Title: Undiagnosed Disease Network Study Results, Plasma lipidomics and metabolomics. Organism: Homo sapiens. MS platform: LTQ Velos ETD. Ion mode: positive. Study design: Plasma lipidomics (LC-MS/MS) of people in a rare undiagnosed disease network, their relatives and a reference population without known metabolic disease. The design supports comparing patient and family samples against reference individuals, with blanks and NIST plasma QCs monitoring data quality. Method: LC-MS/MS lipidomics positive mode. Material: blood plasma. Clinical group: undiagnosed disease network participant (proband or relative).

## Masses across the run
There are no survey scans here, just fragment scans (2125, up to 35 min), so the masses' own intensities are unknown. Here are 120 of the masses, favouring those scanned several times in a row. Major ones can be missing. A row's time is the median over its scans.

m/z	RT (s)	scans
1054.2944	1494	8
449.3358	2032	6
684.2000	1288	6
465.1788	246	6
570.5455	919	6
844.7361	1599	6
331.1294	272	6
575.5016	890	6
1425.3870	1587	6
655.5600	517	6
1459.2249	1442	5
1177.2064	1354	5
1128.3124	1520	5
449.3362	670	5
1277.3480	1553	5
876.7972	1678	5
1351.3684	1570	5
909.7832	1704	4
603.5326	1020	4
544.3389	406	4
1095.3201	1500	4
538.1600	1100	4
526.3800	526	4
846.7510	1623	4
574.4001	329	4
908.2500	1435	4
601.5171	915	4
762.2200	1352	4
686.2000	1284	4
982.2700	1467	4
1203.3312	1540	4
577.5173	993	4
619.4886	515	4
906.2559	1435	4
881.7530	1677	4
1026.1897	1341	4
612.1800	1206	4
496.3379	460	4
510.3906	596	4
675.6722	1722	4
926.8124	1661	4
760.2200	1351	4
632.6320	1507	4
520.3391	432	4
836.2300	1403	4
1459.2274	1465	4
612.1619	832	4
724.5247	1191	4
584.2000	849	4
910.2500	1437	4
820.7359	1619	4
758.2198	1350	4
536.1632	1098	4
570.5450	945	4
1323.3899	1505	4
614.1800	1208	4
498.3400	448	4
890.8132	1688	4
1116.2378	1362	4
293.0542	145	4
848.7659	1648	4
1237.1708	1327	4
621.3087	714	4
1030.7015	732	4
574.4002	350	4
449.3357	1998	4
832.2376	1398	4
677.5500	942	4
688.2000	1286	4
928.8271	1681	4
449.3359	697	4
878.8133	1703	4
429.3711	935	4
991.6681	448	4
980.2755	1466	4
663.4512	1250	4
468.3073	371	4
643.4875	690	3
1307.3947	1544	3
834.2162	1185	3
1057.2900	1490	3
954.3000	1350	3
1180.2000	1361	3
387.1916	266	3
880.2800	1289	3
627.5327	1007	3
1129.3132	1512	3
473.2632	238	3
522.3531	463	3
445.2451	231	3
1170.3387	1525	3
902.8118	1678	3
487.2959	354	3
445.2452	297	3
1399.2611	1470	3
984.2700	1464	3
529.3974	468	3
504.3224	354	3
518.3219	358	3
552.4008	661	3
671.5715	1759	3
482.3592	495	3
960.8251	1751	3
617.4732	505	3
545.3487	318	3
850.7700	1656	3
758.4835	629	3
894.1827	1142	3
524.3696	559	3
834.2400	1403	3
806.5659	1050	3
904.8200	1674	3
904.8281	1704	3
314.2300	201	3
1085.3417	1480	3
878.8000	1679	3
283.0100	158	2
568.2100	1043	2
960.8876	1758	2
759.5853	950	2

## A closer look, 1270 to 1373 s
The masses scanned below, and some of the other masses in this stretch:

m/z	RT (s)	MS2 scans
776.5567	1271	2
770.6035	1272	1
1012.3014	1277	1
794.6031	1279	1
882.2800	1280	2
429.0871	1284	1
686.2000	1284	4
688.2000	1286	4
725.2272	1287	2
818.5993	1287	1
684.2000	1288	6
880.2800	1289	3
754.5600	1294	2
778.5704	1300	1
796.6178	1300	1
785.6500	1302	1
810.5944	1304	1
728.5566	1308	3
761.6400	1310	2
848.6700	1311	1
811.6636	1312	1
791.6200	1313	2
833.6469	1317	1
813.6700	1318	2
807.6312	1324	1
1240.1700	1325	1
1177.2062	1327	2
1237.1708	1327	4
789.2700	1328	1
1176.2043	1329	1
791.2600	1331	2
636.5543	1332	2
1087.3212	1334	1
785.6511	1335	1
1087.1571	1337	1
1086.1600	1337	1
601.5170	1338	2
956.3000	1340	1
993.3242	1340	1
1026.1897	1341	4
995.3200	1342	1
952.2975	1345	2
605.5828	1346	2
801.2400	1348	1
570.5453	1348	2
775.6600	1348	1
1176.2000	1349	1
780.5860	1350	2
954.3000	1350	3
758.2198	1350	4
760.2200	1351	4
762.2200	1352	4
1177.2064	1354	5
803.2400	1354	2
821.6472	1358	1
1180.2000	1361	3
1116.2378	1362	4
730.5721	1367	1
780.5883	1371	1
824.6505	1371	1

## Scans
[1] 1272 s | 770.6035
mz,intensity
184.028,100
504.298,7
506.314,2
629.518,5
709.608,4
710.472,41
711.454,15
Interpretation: Ion formula probably C44H85NO7P+. Class: Glycerophospholipids.
Fragment ions:
184.028 C8H9O3P+•

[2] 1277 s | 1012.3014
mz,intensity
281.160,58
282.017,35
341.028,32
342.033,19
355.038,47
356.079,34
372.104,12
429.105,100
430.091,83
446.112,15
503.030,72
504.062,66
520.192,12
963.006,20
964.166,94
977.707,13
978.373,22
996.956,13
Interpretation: Reads as siloxane background ion. A better scan would help confirm this.

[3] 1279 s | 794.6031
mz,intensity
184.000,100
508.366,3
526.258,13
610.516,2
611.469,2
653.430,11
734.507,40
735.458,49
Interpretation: Tentatively the lipid PC 38:3 (C46H86NO8P, [M+H-H2O]+). Much of the strong signal is not assigned to this ion.

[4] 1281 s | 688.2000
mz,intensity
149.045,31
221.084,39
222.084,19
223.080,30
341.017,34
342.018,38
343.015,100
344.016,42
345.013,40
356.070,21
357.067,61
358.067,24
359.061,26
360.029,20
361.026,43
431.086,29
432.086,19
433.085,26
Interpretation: Candidate ion formulas, none certain: C36H34NO13+, score 0.46. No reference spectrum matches.

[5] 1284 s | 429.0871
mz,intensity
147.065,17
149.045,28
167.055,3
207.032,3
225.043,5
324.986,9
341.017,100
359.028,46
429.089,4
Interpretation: Reads as siloxane background ion.

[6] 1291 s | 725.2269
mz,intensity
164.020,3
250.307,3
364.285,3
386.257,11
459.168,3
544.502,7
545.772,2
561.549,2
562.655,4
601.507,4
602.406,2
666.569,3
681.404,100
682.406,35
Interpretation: Ion formula probably C33H41O18+. A better scan would help confirm this. Much of the strong signal is not assigned to this ion.

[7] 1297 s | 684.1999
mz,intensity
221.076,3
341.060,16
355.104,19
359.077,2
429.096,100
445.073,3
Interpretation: Reads as siloxane background ion. A better scan would help confirm this.

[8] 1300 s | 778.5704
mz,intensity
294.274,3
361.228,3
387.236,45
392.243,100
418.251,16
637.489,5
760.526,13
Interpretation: Ion formula probably C45H81NO7P+. A better scan would help confirm this.

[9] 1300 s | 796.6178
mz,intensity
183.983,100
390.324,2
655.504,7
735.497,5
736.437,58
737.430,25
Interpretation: Ion formula probably C46H87NO7P+. A better scan would help confirm this. Much of the strong signal is not assigned to this ion.

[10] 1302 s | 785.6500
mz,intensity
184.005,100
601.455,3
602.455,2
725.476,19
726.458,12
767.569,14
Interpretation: Ion formula probably C45H90N2O6P+. A better scan would help confirm this. Much of the strong signal is not assigned to this ion.

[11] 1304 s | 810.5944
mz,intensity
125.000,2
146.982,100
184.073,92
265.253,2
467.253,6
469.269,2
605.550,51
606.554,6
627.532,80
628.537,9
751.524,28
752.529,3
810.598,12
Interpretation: Ion formula probably C46H85NO8P+. A better scan would help confirm this.
Fragment ions:
184.073 C5H15NO4P+
467.253 C25H40O6P+
605.550 C39H73O4+
627.532 C41H71O4+
751.524 C43H76O8P+
810.598 C46H85NO8P+ precursor

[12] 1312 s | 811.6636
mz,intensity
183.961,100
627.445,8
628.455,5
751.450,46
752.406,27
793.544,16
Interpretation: Ion formula probably C47H92N2O6P+. A better scan would help confirm this. Much of the strong signal is not assigned to this ion.

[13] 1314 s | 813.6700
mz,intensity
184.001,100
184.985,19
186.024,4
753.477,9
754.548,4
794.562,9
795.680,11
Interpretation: Ion formula probably C47H92N2O6P+. What was isolated is the M+2 isotope of that ion.

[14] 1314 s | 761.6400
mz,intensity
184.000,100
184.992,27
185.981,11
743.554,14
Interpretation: Tentatively the lipid SM 38:1;O2 (C43H87N2O6P, [M+H]+). What was isolated is the M+2 isotope of that ion.

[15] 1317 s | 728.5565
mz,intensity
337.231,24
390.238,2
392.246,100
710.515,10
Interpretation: Ion formula probably C41H79NO7P+. Class: Glycerophospholipids. A better scan would help confirm this.
Fragment ions:
392.246 C23H37O3P+•

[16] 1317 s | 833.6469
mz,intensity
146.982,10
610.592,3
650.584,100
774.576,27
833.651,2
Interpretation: Ion C47H91N2NaO6P+, likely [M+Na]+ of C47H91N2O6P; structure open. Class: Sphingolipids.
Fragment ions:
146.982 C2H5NaO4P+
774.576 C44H82NNaO6P+
833.651 C47H91N2NaO6P+ precursor

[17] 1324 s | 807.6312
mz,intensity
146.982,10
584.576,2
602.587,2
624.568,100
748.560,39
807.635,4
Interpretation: Tentatively the lipid SM 40:2;O2 (C45H89N2O6P, [M+Na]+).
Fragment ions:
146.982 C2H5NaO4P+
748.560 C42H80NNaO6P+
807.635 C45H89N2NaO6P+ precursor

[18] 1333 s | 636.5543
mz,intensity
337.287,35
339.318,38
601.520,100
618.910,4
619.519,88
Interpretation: Ion formula probably C39H74NO5+. A better scan would help confirm this.

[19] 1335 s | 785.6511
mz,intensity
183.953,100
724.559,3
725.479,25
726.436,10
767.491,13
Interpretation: Ion formula probably C45H90N2O6P+. Much of the strong signal is not assigned to this ion.

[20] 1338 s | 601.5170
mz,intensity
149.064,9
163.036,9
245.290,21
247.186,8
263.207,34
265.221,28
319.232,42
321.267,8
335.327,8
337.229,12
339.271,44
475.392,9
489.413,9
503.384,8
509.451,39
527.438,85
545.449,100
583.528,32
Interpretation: Ion formula probably C39H69O4+. A better scan would help confirm this. Much of the strong signal is not assigned to this ion.

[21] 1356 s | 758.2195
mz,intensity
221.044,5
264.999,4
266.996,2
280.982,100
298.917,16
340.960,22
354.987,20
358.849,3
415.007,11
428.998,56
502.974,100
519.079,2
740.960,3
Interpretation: Reads as siloxane background ion. A better scan would help confirm this.

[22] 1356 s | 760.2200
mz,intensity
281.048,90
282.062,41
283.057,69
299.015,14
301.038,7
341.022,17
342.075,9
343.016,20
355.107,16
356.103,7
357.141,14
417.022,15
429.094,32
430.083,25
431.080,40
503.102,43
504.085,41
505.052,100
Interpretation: Reads as siloxane background ion. A better scan would help confirm this.

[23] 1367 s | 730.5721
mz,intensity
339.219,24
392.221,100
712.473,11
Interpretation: Composition C41H81NO7P+; not identified further. A better scan would help confirm this.

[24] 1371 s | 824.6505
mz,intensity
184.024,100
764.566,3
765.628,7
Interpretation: Ion formula probably C48H91NO7P+.

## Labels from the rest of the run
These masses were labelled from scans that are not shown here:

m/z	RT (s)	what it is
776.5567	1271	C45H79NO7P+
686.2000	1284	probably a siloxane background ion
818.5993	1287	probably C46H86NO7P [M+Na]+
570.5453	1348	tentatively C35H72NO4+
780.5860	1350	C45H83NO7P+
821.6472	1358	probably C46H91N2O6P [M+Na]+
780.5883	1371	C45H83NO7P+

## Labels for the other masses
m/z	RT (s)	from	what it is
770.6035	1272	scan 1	tentatively C44H85NO7P+
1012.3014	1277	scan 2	probably a siloxane background ion
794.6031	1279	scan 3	tentatively PC 38:3, C46H86NO8P [M+H-H2O]+ (the spectrum may be mixed)
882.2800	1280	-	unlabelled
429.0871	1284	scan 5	probably a siloxane background ion
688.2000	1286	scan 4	unlabelled
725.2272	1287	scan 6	tentatively C33H41O18+ (the spectrum may be mixed)
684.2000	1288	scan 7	probably a siloxane background ion
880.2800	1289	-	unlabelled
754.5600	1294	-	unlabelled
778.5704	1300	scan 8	tentatively C45H81NO7P+
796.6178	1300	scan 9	tentatively C46H87NO7P+ (the spectrum may be mixed)
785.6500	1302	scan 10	tentatively C45H90N2O6P+ (the spectrum may be mixed)
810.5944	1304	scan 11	tentatively C46H85NO8P+
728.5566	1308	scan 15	tentatively C41H79NO7P+
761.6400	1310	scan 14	perhaps an isotope peak of C43H88N2O6P+
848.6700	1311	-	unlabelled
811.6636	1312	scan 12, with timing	probably [M+H]+ of the molecule that gives 833.6469 (C47H91N2O6P)
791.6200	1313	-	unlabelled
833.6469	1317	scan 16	probably C47H91N2O6P [M+Na]+
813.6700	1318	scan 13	perhaps an isotope peak of C47H92N2O6P+
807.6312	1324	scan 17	tentatively SM 40:2;O2, C45H89N2O6P [M+Na]+
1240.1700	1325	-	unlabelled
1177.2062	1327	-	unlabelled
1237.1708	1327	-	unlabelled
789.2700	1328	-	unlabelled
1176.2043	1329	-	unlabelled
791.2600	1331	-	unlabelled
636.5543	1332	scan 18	tentatively C39H74NO5+
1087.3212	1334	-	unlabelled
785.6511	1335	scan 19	tentatively C45H90N2O6P+ (the spectrum may be mixed)
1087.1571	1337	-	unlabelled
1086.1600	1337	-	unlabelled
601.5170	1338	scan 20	tentatively C39H69O4+ (the spectrum may be mixed)
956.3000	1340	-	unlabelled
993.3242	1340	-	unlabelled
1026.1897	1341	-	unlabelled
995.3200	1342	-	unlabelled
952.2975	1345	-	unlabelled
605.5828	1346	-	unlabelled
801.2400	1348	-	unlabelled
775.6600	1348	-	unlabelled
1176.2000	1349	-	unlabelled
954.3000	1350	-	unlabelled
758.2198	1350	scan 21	probably a siloxane background ion
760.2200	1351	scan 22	probably a siloxane background ion
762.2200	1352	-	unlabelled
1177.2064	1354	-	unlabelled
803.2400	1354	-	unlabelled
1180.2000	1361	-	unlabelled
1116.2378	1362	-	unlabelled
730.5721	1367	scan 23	probably C41H81NO7P+
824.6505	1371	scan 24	tentatively C48H91NO7P+

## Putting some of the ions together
- At 1317 s, 2 masses probably come from one molecule, C47H91N2O6P: 833.6469 [M+Na]+ and 811.6636 [M+H]+.